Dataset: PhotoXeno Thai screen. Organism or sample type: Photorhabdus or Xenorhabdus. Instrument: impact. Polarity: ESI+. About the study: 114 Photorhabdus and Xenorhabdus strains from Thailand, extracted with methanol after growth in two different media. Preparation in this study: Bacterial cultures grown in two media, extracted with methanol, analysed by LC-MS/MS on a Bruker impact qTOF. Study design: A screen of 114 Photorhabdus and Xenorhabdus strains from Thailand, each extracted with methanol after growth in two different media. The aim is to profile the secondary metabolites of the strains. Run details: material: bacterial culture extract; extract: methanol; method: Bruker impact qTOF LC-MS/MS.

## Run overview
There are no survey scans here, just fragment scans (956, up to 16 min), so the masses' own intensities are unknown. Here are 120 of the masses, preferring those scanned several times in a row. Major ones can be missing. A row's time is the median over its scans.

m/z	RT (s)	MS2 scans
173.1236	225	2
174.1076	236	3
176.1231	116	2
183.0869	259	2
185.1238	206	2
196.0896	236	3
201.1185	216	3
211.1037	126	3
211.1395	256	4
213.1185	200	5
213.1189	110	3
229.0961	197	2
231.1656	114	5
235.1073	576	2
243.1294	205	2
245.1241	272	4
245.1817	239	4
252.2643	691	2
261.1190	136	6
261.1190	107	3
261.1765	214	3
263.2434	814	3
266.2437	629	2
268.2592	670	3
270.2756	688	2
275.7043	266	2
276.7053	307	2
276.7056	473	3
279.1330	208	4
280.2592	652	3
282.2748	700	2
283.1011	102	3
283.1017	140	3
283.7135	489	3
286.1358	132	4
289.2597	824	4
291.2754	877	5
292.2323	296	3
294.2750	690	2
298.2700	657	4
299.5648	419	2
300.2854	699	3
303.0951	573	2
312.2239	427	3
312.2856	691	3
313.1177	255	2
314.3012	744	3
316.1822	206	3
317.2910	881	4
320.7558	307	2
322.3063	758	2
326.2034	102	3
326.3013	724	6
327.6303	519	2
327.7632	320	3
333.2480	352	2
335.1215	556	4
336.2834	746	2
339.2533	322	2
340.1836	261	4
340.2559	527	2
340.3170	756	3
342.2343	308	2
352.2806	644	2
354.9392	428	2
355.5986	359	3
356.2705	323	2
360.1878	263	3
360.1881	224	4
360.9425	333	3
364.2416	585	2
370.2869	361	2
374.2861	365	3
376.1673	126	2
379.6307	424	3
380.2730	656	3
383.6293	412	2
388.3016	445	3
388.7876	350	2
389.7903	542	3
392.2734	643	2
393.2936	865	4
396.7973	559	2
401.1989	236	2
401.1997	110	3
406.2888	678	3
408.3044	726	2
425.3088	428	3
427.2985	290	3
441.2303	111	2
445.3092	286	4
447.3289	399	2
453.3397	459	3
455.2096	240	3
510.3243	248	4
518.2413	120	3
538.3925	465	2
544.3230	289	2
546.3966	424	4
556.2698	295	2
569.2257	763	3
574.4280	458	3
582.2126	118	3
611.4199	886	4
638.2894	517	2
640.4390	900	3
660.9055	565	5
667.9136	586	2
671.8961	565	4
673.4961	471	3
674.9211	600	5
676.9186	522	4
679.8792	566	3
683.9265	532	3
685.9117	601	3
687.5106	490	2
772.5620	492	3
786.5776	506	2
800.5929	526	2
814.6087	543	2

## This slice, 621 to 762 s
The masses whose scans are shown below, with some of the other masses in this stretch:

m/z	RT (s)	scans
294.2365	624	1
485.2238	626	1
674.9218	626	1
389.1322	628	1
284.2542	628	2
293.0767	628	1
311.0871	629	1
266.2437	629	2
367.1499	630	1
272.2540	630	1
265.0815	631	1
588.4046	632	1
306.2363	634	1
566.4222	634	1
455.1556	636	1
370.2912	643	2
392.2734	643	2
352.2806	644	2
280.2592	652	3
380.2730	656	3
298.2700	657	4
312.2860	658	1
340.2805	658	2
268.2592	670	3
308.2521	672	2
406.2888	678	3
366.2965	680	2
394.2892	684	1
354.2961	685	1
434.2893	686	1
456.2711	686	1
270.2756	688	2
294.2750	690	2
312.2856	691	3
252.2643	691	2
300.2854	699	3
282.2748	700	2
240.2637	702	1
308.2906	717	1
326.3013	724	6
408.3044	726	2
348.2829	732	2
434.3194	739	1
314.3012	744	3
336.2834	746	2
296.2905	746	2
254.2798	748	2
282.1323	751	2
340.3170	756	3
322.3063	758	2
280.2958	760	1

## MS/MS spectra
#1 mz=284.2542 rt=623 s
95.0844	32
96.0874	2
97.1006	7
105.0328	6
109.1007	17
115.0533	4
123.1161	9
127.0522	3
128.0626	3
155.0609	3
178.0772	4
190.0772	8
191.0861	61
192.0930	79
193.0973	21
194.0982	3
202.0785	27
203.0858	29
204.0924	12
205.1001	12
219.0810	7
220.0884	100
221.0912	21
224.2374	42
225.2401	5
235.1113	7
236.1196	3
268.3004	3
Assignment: Composition C17H34NO2+; not identified further. A better scan would help confirm this. Some main peaks are unassigned, so the spectrum may be mixed.

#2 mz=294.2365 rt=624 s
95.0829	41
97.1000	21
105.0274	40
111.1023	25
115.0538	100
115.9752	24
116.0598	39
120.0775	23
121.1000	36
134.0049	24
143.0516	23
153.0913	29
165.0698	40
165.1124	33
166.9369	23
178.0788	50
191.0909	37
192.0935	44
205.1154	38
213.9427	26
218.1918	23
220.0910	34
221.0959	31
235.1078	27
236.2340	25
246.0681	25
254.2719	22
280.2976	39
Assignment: Best ion formula, uncertain: C16H33NNaO2+. This ion alone may not settle the call.

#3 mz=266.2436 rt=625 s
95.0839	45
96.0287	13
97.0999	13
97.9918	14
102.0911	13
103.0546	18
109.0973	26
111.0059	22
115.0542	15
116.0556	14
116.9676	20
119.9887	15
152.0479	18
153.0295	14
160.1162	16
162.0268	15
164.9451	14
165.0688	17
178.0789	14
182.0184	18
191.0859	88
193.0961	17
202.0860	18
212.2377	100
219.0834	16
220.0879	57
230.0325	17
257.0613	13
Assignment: Best ion formula, uncertain: C17H32NO+. A better scan would help confirm this. Some main peaks are unassigned, so the spectrum may be mixed.

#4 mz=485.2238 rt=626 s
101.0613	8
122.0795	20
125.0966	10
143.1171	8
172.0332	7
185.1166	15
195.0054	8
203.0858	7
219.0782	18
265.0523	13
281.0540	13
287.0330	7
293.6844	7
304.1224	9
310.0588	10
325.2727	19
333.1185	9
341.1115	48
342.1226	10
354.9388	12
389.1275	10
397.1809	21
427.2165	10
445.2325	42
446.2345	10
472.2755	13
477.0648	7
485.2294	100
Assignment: C22H39NaO8P+; most likely C22H39O8P as [M+Na]+. No structure assigned. A better scan would help confirm this. Estimated probability 0.83.
Chance of each structure for C22H39O8P [M+Na]+: CCCCOCCOCCOP(=O)(OCCOCCOCCCC)Oc1ccccc1 (in silico) 0.17; not listed 0.83

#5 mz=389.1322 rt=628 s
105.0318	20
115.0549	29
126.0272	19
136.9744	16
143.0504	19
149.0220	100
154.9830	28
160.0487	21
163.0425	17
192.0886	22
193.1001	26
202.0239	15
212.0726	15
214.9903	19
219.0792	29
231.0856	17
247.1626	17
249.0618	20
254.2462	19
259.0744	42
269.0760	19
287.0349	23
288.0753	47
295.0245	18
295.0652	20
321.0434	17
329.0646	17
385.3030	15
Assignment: Candidate ion formulas, none certain: C19H21N2O7+ 0.26.

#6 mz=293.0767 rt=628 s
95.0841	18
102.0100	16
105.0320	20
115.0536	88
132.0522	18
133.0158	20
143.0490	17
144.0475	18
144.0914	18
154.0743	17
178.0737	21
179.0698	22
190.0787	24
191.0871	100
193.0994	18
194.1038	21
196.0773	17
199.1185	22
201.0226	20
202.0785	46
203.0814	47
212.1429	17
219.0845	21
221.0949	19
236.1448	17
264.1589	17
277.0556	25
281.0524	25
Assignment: Best ion formula, uncertain: C18H13O4+. A better scan would help confirm this. Some main peaks are unassigned, so the spectrum may be mixed.

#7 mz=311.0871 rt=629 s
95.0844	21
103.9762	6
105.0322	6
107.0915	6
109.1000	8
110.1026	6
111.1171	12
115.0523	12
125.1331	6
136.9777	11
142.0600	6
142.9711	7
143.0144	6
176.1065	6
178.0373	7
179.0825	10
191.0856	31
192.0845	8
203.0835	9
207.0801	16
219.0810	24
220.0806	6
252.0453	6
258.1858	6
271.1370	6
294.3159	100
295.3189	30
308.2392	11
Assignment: Fragments with one fitting formula: 125.1331 C9H17+, 111.1171 C8H15+.

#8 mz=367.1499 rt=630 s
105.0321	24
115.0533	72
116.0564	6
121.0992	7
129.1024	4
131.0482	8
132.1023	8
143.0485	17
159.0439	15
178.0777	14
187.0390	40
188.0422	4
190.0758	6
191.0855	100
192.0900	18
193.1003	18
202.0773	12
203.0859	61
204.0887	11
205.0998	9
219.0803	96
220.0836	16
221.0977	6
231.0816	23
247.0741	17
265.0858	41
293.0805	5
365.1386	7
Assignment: Assigned product ions: 265.0858 C17H13O3+, 219.0803 C16H11O+, 203.0859 C16H11+, 191.0855 C15H11+, 187.0390 C11H7O3+, 115.0533 C9H7+. C22H23O5+; most likely C22H22O5 as [M+H]+. No structure assigned. Estimated probability 0.81.

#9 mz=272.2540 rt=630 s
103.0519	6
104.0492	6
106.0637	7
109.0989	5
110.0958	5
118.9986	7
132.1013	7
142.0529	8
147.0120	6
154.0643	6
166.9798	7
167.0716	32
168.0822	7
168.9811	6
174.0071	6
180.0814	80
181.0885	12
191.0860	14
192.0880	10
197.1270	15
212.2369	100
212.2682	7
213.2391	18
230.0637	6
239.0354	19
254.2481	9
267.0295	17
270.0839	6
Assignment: Assigned ions: 254.2481 C16H32NO+, 212.2369 C14H30N+, 132.1013 C6H14NO2+. Best ion formula, uncertain: C16H34NO2+. Some main peaks are unassigned, so the spectrum may be mixed.

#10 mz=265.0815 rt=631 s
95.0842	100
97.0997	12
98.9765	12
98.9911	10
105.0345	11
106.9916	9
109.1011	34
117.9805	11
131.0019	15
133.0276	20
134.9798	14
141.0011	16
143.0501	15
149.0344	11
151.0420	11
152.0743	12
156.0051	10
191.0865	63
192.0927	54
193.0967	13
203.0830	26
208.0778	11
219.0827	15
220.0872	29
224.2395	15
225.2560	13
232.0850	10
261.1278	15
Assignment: Best ion formula, uncertain: C17H13O3+. A better scan would help confirm this.

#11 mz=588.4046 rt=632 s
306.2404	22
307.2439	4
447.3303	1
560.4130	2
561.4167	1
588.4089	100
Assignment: Tentatively Viscumamide, CCC(C)C1NC(=O)C(CC(C)C)NC(=O)C(C(C)CC)NC(=O)C(CC(C)C)NC(=O)C(CC(C)C)NC1=O or a related isomer (C30H55N5O5, [M+Na]+). Estimated probability 0.51. Class: Carboxylic acids and derivatives. This ion alone may not settle the call.

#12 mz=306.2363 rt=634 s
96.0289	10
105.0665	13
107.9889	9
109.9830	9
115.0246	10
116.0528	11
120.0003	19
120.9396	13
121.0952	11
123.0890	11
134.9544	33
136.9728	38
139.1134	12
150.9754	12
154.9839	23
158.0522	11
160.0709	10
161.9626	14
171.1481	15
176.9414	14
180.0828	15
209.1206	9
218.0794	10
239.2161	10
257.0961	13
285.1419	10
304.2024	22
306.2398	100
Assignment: Best ion formula, uncertain: C17H33NNaO2+. This ion alone may not settle the call. Some main peaks are unassigned, so the spectrum may be mixed.

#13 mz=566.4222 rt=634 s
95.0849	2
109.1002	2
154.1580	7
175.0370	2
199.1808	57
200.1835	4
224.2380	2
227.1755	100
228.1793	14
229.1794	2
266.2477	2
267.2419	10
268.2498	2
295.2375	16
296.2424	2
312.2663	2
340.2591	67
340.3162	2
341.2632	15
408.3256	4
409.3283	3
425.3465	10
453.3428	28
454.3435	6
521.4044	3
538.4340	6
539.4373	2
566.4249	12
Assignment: Comes out with scan 11, and the two masses fit one molecule, C30H55N5O5, as [M+Na]+ there and [M+H]+ here. That would make the ion C30H56N5O5+.
Chance of each structure for C30H55N5O5 [M+H]+: CC(C)CC1NC(=O)C(CC(C)C)NC(=O)C(CC(C)C)NC(=O)C(CC(C)C)NC(=O)C(CC(C)C)NC1=O 0.19; Viscumamide, CCC(C)C1NC(=O)C(CC(C)C)NC(=O)C(C(C)CC)NC(=O)C(CC(C)C)NC(=O)C(CC(C)C)NC1=O 0.13; Clavatustide C, CCC(C)C1NC(=O)C(CC(C)C)NC(=O)C(CC(C)C)NC(=O)C(CC(C)C)NC(=O)C(C(C)CC)NC1=O 0.07; Cyclo-(L-Ile-Leu-Leu-Leu-Leu), CCC(C)C1NC(=O)C(CC(C)C)NC(=O)C(CC(C)C)NC(=O)C(CC(C)C)NC(=O)C(CC(C)C)NC1=O 0.07; not listed 0.54

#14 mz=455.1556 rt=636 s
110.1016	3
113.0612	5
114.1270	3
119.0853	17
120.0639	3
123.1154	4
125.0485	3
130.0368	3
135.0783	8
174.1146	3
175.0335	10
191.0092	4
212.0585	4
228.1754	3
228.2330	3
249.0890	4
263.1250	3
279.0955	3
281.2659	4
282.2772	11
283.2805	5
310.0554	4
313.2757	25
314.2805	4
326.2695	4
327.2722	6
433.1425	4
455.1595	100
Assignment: Fragments with one fitting formula: 120.0639 C4H10NO3+, 114.1270 C7H16N+.

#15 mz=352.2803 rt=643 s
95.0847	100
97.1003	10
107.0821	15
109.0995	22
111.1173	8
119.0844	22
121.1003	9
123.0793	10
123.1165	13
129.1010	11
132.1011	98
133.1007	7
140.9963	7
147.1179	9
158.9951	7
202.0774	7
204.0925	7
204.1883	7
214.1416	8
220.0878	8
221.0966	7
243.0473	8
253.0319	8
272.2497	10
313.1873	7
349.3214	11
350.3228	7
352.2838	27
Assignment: Fragments: 132.1011 C6H14NO2+, 119.0844 C9H11+, 95.0847 C7H11+. Best ion formula, uncertain: C21H38NO3+. Estimated probability 0.84.

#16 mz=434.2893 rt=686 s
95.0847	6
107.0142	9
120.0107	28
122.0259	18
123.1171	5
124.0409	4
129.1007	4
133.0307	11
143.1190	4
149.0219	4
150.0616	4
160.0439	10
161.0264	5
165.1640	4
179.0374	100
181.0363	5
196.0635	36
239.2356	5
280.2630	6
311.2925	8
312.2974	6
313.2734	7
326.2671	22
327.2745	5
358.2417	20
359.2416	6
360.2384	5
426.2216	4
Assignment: Assigned ions: 196.0635 C6H14NO4S+, 179.0374 C6H11O4S+. Tentatively CCCCCCCCCCCCCCCC(=O)NC(CSCC(O)CO)C(=O)O or a related isomer (C22H43NO5S, [M+H]+). Estimated probability 0.60. Class: Carboxylic acids and derivatives.

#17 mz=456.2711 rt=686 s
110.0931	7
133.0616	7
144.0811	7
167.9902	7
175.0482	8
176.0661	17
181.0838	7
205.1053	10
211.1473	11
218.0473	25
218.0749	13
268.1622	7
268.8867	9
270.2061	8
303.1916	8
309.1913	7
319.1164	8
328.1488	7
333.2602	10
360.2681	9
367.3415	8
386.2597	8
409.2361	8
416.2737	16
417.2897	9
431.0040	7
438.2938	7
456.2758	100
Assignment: Appears at about the same time as scan 16, and together they fit one molecule, C22H43NO5S, as [M+H]+ there and [M+Na]+ here. Tentatively CCCCCCCCCCCCCCCC(=O)NC(CSCC(O)CO)C(=O)O or a related isomer (C22H43NO5S, [M+Na]+). Estimated probability 0.57. Class: Carboxylic acids and derivatives. This ion alone may not settle the call.

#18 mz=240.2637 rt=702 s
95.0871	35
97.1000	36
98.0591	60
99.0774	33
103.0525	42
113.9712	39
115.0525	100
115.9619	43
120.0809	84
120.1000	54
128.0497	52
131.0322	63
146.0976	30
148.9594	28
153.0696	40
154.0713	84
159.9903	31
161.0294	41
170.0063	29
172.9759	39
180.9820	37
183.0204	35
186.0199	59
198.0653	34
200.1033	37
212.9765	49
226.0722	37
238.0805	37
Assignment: No confident match or formula.

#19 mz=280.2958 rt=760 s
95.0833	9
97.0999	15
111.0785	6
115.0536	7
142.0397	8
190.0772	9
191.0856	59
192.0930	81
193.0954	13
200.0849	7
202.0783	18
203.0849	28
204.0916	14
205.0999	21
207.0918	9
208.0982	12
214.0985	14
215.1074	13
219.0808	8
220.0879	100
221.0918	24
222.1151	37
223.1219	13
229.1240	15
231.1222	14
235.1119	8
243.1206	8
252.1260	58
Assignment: Fragments with one fitting formula: 97.0999 C7H13+.

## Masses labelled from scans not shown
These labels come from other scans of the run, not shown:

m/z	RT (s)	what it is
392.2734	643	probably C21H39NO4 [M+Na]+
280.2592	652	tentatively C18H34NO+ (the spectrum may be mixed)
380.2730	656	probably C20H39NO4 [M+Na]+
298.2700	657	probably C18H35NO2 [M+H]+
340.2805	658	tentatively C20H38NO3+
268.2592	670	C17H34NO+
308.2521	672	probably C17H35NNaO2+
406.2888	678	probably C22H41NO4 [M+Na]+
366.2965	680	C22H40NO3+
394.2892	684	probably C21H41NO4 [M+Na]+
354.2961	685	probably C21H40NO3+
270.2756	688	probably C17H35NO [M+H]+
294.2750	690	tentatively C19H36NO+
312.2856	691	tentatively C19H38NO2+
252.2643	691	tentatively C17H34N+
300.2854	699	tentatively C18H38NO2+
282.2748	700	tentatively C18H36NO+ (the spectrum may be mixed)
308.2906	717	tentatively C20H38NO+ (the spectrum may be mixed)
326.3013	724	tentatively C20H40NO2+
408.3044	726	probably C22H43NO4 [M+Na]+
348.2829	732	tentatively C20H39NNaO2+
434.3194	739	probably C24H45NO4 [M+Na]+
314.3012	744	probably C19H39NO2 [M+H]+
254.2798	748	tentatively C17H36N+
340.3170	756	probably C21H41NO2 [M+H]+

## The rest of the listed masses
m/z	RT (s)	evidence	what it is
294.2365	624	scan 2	tentatively C16H33NNaO2+
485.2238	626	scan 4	probably C22H39O8P [M+Na]+
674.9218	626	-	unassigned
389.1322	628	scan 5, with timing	probably [M+Na]+ of the molecule that gives 367.1499 (C22H22O5)
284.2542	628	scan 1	probably C17H34NO2+ (the spectrum may be mixed)
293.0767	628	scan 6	tentatively C18H13O4+ (the spectrum may be mixed)
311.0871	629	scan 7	unassigned
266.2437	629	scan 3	tentatively C17H32NO+ (the spectrum may be mixed)
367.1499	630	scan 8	probably C22H22O5 [M+H]+
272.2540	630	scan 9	tentatively C16H34NO2+ (the spectrum may be mixed)
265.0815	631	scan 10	tentatively C17H13O3+
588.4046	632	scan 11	tentatively Viscumamide or an isomer, C30H55N5O5 [M+Na]+
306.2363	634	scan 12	tentatively C17H33NNaO2+ (the spectrum may be mixed)
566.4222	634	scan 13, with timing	probably [M+H]+ of the molecule that gives 588.4046 (tentatively Viscumamide or an isomer)
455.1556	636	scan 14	unassigned
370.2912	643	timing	probably [M+H]+ of the molecule that gives 392.2734 (C21H39NO4)
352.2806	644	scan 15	tentatively C21H38NO3+
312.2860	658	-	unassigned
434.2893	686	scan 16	tentatively CCCCCCCCCCCCCCCC(=O)NC(CSCC(O)CO)C(=O)O or an isomer, C22H43NO5S [M+H]+
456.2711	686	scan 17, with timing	probably [M+Na]+ of the molecule that gives 434.2893 (tentatively CCCCCCCCCCCCCCCC(=O)NC(CSCC(O)CO)C(=O)O or an isomer)
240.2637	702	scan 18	unassigned
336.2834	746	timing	probably [M+Na]+ of the molecule that gives 314.3012 (C19H39NO2)
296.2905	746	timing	probably [M+H-H2O]+ of the molecule that gives 314.3012 (C19H39NO2)
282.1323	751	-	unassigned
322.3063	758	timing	probably [M+H-H2O]+ of the molecule that gives 340.3170 (C21H41NO2)
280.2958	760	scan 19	unassigned

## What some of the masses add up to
- At 630 s, 2 masses probably come from one molecule, C22H22O5: 367.1499 [M+H]+ and 389.1322 [M+Na]+.
- At 632 s, 2 masses probably come from one molecule, tentatively Viscumamide or an isomer (C30H55N5O5): 588.4046 [M+Na]+ and 566.4222 [M+H]+.
- At 643 s, 2 masses probably come from one molecule, C21H39NO4: 392.2734 [M+Na]+ and 370.2912 [M+H]+.
- At 686 s, 2 masses probably come from one molecule, tentatively CCCCCCCCCCCCCCCC(=O)NC(CSCC(O)CO)C(=O)O or an isomer (C22H43NO5S): 434.2893 [M+H]+ and 456.2711 [M+Na]+.
- At 744 s, 3 masses probably come from one molecule, C19H39NO2: 314.3012 [M+H]+, 336.2834 [M+Na]+ and 296.2905 [M+H-H2O]+.
- At 756 s, 2 masses probably come from one molecule, C21H41NO2: 340.3170 [M+H]+ and 322.3063 [M+H-H2O]+.